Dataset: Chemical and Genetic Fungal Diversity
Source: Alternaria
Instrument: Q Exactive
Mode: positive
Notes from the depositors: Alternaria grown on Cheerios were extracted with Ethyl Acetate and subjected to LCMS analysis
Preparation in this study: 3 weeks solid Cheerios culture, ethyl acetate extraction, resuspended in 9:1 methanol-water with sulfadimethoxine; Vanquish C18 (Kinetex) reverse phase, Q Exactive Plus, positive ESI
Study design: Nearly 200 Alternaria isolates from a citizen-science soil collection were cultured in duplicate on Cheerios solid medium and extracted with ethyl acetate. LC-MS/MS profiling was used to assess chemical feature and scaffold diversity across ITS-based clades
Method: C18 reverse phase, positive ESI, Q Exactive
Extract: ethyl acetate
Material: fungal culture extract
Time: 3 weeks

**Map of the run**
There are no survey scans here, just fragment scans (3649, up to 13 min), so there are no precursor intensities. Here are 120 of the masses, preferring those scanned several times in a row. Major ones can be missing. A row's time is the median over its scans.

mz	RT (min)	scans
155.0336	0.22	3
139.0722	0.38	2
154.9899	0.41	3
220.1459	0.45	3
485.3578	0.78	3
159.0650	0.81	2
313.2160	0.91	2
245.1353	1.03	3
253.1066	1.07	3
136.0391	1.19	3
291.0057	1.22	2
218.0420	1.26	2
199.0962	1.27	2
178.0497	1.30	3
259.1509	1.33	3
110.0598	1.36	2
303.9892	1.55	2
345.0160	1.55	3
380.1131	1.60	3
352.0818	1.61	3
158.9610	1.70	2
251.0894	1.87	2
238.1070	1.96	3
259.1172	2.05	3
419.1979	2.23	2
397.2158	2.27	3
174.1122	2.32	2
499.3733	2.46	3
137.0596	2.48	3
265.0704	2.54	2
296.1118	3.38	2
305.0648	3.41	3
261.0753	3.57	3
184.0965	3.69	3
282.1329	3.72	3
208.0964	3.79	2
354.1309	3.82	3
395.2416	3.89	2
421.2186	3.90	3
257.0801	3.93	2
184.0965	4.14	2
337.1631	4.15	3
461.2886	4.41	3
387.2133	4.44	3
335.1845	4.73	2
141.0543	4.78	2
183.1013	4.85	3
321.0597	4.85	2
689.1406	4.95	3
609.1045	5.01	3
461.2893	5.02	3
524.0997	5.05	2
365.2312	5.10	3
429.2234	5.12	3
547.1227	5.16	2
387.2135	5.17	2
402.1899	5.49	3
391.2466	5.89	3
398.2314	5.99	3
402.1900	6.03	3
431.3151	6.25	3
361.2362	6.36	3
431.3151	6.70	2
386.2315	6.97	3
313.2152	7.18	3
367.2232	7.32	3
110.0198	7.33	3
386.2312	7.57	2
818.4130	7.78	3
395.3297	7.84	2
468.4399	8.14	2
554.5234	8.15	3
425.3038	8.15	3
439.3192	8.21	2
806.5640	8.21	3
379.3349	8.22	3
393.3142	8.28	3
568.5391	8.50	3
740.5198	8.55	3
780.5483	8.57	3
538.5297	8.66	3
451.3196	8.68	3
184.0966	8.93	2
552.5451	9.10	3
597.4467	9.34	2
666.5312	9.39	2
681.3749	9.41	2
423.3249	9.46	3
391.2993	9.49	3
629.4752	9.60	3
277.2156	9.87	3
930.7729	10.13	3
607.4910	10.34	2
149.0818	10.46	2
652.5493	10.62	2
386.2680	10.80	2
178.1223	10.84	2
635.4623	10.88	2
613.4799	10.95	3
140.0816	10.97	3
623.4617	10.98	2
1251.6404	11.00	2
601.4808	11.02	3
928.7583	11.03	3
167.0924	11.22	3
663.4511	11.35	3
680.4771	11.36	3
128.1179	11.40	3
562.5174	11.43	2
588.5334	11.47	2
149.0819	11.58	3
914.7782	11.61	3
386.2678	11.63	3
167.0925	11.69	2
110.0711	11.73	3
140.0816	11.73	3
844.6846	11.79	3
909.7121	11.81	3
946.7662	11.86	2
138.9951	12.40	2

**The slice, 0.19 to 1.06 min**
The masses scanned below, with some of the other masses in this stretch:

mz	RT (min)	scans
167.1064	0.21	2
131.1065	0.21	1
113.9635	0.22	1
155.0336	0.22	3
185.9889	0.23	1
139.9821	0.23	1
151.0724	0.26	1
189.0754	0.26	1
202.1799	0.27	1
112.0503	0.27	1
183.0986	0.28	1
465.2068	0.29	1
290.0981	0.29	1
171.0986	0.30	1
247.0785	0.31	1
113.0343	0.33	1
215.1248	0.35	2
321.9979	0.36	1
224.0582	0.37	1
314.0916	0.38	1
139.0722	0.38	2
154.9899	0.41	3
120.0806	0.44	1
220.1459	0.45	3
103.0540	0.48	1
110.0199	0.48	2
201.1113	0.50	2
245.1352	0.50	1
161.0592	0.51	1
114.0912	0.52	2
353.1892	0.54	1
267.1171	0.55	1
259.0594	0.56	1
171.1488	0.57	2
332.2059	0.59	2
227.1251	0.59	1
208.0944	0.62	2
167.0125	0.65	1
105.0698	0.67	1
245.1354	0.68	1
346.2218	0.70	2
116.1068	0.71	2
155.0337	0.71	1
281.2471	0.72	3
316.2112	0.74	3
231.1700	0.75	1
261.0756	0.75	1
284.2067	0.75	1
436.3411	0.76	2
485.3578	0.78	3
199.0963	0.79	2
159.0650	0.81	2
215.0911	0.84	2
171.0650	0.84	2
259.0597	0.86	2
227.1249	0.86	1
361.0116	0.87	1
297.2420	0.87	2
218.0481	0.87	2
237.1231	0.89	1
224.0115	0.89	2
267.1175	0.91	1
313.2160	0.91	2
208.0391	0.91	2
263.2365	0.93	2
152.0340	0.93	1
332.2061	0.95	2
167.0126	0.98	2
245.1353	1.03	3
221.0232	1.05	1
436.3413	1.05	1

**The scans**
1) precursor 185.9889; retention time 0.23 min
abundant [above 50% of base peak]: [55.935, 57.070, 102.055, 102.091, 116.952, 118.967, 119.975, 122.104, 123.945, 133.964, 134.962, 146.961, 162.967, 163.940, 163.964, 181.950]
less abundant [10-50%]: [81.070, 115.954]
Reads as inorganic or metal-containing ion.

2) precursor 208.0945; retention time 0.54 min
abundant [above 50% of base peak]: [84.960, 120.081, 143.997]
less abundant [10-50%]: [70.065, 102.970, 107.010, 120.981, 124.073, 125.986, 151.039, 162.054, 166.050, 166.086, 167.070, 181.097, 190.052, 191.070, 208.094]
Tentative composition C9H15NNaO3+. Another ion of the same compound would help confirm this.

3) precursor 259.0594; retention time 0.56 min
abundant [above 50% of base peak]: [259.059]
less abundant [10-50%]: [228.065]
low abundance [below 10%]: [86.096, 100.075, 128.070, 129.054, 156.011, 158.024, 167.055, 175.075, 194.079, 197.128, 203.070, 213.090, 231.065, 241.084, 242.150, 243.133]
Tentative composition C14H11O5+.

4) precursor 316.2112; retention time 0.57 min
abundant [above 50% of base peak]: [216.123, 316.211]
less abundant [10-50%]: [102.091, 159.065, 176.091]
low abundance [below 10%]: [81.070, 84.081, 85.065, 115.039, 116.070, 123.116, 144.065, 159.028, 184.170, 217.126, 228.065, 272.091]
Tentatively COC(=O)CCC(=O)OCCN1C(C)(C)CC(O)CC1(C)C (C16H29NO5, [M+H]+).
Structure candidates for C16H29NO5 [M+H]+, most likely first:
  COC(=O)CCC(=O)OCCN1C(C)(C)CC(O)CC1(C)C: 64%
  C=C(CC(=O)OC)OOCCN1C(C)(C)CC(O)CC1(C)C: 6%
  COC(=O)CCC(=O)OCCN1C(C)(C)CCC(O)C1(C)C: 3%
  other: 27%
Peak assignments:
  84.081 C5H10N+
  85.065 C5H9O+
  102.091 C5H12NO+
  115.039 C5H7O3+
  116.070 C5H10NO2+
  123.116 C9H15+
  159.028 C6H7O5+
  159.065 C7H11O4+
  176.091 C7H14NO4+
  216.123 C10H18NO4+
  316.211 C16H30NO5+ (precursor)

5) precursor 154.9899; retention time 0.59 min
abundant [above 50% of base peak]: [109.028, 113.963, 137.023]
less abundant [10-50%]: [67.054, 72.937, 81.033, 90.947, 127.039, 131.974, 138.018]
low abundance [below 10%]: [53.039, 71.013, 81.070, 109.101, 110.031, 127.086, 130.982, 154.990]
Probably not a sample metabolite as such: iron adduct ion, FeC4H7N2O+.

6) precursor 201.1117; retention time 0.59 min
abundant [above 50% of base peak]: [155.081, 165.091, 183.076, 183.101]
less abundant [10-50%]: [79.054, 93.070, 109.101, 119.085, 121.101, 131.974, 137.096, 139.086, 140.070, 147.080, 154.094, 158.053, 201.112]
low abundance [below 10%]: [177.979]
C10H17O4+; most likely C10H16O4 as [M+H]+. No structure assigned.

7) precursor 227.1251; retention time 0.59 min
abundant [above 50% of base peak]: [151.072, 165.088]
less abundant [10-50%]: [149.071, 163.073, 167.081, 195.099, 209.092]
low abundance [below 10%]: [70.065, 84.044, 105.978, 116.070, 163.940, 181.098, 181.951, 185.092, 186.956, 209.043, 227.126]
Neutral losses: CH4O to 195.099. Fragments with one fitting formula: 167.081 C8H11N2O2+, 70.065 C4H8N+. Formula candidates: C8H15N6O2+, score 0.37.

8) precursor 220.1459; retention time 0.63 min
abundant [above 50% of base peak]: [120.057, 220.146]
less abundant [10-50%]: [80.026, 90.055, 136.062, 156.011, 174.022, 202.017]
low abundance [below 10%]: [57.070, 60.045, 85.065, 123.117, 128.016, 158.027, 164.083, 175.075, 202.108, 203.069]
C11H23ClNO+; most likely C11H22ClNO as [M+H]+. No structure assigned.

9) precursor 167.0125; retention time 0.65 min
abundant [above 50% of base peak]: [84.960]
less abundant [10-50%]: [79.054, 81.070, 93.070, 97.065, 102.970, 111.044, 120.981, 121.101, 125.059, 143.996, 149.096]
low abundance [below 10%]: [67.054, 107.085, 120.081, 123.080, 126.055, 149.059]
Probably not a sample metabolite as such: calcium adduct ion, CaC5H7N2O2+. This scan alone may not settle the call.

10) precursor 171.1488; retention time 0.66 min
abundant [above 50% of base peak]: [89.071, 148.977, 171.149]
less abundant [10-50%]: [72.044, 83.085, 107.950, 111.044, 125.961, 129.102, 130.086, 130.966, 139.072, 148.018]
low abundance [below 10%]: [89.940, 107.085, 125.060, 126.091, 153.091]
Tentative composition C9H19N2O+.

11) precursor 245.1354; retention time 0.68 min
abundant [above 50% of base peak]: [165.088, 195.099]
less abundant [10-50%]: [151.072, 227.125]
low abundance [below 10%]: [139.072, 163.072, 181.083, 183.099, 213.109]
C8H17N6O3+; most likely C8H16N6O3 as [M+H]+. No structure assigned.
Peak assignments:
  163.072 C6H7N6+
  165.088 C6H9N6+
  181.083 C6H9N6O+
  183.099 C6H11N6O+ loss of C2H6O2
  195.099 C7H11N6O+
  213.109 C7H13N6O2+ loss of CH4O
  227.125 C8H15N6O2+ loss of H2O

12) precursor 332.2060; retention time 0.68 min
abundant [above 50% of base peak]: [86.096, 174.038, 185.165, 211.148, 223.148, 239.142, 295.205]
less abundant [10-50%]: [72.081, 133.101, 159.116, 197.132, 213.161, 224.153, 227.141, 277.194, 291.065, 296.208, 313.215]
Tentative composition C16H30NO6+. This scan alone may not settle the call.

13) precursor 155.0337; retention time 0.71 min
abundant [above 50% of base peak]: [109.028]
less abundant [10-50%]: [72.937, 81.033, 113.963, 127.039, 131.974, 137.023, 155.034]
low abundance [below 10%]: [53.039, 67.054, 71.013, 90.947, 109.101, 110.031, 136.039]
C7H7O4+; most likely C7H6O4 as [M+H]+. No structure assigned.
Peak assignments:
  53.039 C4H5+
  67.054 C5H7+ loss of C2O4
  71.013 C3H3O2+ loss of C4H4O2
  81.033 C5H5O+ loss of C2H2O3
  109.028 C6H5O2+ loss of CH2O2
  127.039 C6H7O3+ loss of CO
  137.023 C7H5O3+ loss of H2O
  155.034 C7H7O4+ (precursor)

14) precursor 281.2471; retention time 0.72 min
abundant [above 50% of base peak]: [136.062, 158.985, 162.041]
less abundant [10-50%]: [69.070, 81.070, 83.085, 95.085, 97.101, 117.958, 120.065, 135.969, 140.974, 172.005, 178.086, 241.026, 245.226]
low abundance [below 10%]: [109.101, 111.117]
The ion is C18H33O2+. This scan alone may not settle the call. Some main peaks are unassigned, so the spectrum may be mixed.

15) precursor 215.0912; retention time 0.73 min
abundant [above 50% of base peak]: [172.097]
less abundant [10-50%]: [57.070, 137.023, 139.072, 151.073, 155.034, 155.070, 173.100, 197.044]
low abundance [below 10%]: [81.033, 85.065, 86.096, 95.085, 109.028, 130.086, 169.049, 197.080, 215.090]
The ion is C10H15O5+. This scan alone may not settle the call. Some main peaks are unassigned, so the spectrum may be mixed.

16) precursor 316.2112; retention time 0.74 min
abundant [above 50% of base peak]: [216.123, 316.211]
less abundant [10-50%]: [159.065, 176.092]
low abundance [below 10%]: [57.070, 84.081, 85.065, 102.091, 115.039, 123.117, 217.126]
Tentatively COC(=O)CCC(=O)OCCN1C(C)(C)CC(O)CC1(C)C (C16H29NO5, [M+H]+).
Structure candidates for C16H29NO5 [M+H]+, most likely first:
  COC(=O)CCC(=O)OCCN1C(C)(C)CC(O)CC1(C)C: 66%
  C=C(CC(=O)OC)OOCCN1C(C)(C)CC(O)CC1(C)C: 6%
  COC(=O)CCC(=O)OCCN1C(C)(C)CCC(O)C1(C)C: 3%
  other: 25%
Peak assignments:
  85.065 C5H9O+
  102.091 C5H12NO+
  115.039 C5H7O3+
  123.117 C9H15+
  159.065 C7H11O4+
  176.092 C7H14NO4+
  216.123 C10H18NO4+
  316.211 C16H30NO5+ (precursor)

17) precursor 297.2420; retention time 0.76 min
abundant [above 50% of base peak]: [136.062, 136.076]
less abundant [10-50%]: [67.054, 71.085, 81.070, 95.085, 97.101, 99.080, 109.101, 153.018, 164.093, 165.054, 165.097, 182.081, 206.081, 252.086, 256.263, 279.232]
The ion is C18H33O3+. Some main peaks are unassigned, so the spectrum may be mixed.

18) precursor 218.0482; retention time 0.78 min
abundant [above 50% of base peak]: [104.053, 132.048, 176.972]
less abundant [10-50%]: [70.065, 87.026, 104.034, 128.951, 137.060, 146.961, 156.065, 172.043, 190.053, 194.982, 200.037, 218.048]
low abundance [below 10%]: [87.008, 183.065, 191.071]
Tentative composition C8H12NO4S+.
Peak assignments:
  70.065 C4H8N+
  87.008 C3H3O3+
  87.026 C4H7S+
  104.034 C3H6NO3+
  104.053 C4H10NS+
  132.048 C5H10NOS+ loss of C3H2O3
  137.060 C8H9O2+ loss of H3NO2S
  146.961 C3HNO4S+•
  156.065 C7H10NO3+ loss of CH2OS
  172.043 C7H10NO2S+ loss of CH2O2
  190.053 C7H12NO3S+ loss of CO
  200.037 C8H10NO3S+ loss of H2O
  218.048 C8H12NO4S+ (precursor)

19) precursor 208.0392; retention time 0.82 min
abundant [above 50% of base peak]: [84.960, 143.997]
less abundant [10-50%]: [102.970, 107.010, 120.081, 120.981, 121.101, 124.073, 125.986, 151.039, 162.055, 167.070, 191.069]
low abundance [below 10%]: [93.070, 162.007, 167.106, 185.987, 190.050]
Tentative composition C8H11NNaO2S+. Another ion of the same compound would help confirm this.

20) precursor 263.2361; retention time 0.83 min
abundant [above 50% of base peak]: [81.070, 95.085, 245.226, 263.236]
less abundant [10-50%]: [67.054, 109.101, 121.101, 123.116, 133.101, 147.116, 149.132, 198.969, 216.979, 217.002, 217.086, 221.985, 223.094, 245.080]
Neutral losses: H2O to 245.226. Fragments with one fitting formula: 149.132 C11H17+, 147.116 C11H15+, 133.101 C10H13+, 123.116 C9H15+, 109.101 C8H13+, 95.085 C7H11+, 81.070 C6H9+, 67.054 C5H7+.

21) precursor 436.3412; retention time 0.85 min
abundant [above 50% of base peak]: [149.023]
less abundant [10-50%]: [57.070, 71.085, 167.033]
C26H46NO4+; most likely C26H42O4 as [M+NH4]+. No structure assigned. Likely class: Benzene and substituted derivatives.
Structure candidates for C26H42O4 [M+NH4]+, most likely first:
  Dinonyl phthalate, CCCCCCCCCOC(=O)c1ccccc1C(=O)OCCCCCCCCC: 11%
  Octyl decyl phthalate, CCCCCCCCCCOC(=O)c1ccccc1C(=O)OCCCCCCCC: 5%
  1-O-heptyl 2-O-undecyl benzene-1,2-dicarboxylate, CCCCCCCCCCCOC(=O)c1ccccc1C(=O)OCCCCCCC: 4%
  bis(2-ethylheptyl) benzene-1,2-dicarboxylate, CCCCCC(CC)COC(=O)c1ccccc1C(=O)OCC(CC)CCCCC: 3%
  other: 77%
Peak assignments:
  57.070 C4H9+
  71.085 C5H11+
  149.023 C8H5O3+
  167.033 C8H7O4+

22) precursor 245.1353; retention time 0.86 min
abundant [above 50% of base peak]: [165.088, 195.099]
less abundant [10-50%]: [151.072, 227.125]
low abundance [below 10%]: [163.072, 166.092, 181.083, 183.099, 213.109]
C8H17N6O3+; most likely C8H16N6O3 as [M+H]+. No structure assigned.
Peak assignments:
  163.072 C6H7N6+
  165.088 C6H9N6+
  181.083 C6H9N6O+
  183.099 C6H11N6O+ loss of C2H6O2
  195.099 C7H11N6O+
  213.109 C7H13N6O2+ loss of CH4O
  227.125 C8H15N6O2+ loss of H2O

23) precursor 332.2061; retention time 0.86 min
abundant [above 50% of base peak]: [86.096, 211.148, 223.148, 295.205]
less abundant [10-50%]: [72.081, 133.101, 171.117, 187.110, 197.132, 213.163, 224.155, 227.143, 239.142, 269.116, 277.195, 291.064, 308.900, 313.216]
Tentative composition C16H30NO6+. This scan alone may not settle the call.

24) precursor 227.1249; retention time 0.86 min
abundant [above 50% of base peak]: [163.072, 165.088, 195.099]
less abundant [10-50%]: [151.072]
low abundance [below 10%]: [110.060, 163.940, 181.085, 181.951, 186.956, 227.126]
Tentative composition C10H20NaO4+. This spectrum alone may not be enough to confirm it.
Peak assignments:
  151.072 C7H12NaO2+ loss of C3H8O2
  165.088 C8H14NaO2+ loss of C2H6O2
  195.099 C9H16NaO3+ loss of CH4O
  227.126 C10H20NaO4+ (precursor)

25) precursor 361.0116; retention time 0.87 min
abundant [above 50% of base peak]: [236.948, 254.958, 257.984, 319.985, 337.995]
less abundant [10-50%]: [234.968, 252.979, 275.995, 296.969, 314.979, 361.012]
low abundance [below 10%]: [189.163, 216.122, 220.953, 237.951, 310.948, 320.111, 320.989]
Reads as inorganic or metal-containing ion.

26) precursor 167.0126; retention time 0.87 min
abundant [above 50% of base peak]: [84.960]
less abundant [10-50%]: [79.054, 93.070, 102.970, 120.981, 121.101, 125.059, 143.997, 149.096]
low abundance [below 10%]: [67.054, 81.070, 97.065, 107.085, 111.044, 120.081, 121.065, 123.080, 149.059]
Probably not a sample metabolite as such: calcium adduct ion, CaC5H7N2O2+. This scan alone may not settle the call.

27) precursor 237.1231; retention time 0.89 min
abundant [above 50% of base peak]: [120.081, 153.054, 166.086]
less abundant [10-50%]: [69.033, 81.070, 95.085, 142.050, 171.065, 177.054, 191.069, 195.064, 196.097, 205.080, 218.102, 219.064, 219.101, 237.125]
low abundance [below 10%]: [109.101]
Tentative composition C12H17N2O3+. Likely class: Carboxylic acids and derivatives.
Structure candidates for C12H16N2O3 [M+H]+, most likely first:
  Ala-phe, CC(N)C(=O)NC(Cc1ccccc1)C(=O)O: 14%
  beta-Ala-Phe, NCCC(=O)NC(Cc1ccccc1)C(=O)O: 4%
  other: 82%
Peak assignments:
  69.033 C4H5O+
  81.070 C6H9+
  95.085 C7H11+
  109.101 C8H13+
  120.081 C8H10N+
  142.050 C6H8NO3+ loss of C6H9N
  153.054 C8H9O3+ loss of C4H8N2
  166.086 C9H12NO2+ loss of C3H5NO
  177.054 C10H9O3+ loss of C2H8N2
  191.069 C11H11O3+ loss of CH6N2
  196.097 C10H14NO3+ loss of C2H3N
  237.125 C12H17N2O3+ (precursor)

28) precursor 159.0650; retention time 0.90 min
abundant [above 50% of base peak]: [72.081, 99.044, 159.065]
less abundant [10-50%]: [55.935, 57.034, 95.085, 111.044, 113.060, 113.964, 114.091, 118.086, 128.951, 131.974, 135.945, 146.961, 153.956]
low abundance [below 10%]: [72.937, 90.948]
C7H11O4+; most likely C7H10O4 as [M+H]+. No structure assigned.

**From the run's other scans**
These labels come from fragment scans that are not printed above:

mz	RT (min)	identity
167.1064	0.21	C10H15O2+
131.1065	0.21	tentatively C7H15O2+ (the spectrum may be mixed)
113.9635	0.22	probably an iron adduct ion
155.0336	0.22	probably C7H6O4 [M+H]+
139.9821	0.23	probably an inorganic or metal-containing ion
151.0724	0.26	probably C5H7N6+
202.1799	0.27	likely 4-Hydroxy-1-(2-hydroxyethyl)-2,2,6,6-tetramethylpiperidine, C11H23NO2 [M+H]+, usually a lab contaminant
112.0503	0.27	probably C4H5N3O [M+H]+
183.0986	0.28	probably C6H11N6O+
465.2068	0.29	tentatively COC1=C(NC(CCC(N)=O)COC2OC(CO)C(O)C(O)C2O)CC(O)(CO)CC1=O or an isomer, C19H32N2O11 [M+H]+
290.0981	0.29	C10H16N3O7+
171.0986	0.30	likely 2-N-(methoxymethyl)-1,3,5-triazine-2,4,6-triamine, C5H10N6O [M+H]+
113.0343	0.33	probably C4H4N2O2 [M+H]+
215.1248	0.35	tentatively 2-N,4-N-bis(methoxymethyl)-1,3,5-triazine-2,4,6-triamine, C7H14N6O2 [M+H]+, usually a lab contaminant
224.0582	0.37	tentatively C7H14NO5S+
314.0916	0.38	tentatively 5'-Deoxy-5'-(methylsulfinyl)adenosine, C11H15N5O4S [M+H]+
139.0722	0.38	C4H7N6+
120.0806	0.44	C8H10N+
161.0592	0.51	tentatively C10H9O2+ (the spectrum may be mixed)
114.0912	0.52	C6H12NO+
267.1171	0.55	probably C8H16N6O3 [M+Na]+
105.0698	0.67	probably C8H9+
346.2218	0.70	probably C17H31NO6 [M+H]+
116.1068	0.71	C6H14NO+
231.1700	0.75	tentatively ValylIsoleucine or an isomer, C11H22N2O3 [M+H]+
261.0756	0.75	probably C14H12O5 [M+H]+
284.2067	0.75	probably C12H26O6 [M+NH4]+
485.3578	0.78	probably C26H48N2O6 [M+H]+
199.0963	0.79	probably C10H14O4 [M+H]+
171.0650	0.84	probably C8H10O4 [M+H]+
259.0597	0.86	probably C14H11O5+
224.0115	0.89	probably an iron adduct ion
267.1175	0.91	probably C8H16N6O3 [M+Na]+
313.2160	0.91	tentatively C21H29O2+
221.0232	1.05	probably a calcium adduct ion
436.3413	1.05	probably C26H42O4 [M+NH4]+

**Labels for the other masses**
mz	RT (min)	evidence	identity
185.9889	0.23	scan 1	probably an inorganic or metal-containing ion
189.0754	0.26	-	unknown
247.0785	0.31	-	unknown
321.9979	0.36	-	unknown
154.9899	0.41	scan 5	probably an iron adduct ion
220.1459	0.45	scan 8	probably C11H22ClNO [M+H]+
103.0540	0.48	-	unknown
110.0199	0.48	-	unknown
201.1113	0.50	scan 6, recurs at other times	probably C10H16O4 [M+H]+ (perhaps background, or a peak's tail)
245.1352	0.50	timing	probably [M+H]+ of the molecule that gives 267.1171 (C8H16N6O3)
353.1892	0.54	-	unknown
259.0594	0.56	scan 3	tentatively C14H11O5+
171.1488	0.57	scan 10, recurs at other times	tentatively C9H19N2O+ (perhaps background, or a peak's tail)
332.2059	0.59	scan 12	tentatively C16H30NO6+
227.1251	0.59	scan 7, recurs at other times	unknown (perhaps background, or a peak's tail)
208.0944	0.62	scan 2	tentatively C9H15NNaO3+
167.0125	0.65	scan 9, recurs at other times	probably a calcium adduct ion (perhaps background, or a peak's tail)
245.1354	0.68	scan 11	probably C8H16N6O3 [M+H]+
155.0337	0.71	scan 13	probably C7H6O4 [M+H]+
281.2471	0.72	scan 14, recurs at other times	probably C18H33O2+ (the spectrum may be mixed) (perhaps background, or a peak's tail)
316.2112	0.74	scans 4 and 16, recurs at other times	tentatively COC(=O)CCC(=O)OCCN1C(C)(C)CC(O)CC1(C)C, C16H29NO5 [M+H]+, usually a lab contaminant (perhaps background, or a peak's tail)
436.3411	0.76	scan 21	probably C26H42O4 [M+NH4]+
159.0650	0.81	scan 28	probably C7H10O4 [M+H]+
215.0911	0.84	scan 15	probably C10H15O5+ (the spectrum may be mixed)
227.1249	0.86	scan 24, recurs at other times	tentatively C10H20NaO4+ (perhaps background, or a peak's tail)
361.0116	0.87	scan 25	probably an inorganic or metal-containing ion
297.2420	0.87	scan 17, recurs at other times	probably C18H33O3+ (the spectrum may be mixed) (perhaps background, or a peak's tail)
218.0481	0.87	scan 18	tentatively C8H12NO4S+
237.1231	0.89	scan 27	tentatively C12H17N2O3+
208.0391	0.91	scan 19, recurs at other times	tentatively C8H11NNaO2S+ (perhaps background, or a peak's tail)
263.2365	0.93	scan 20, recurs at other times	unknown (perhaps background, or a peak's tail)
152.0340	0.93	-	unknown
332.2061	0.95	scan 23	tentatively C16H30NO6+
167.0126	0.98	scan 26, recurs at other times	probably a calcium adduct ion (perhaps background, or a peak's tail)
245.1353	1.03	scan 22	probably C8H16N6O3 [M+H]+

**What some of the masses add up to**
- At 0.55 min, 2 masses probably come from one molecule, C8H16N6O3: 267.1171 [M+Na]+ and 245.1352 [M+H]+.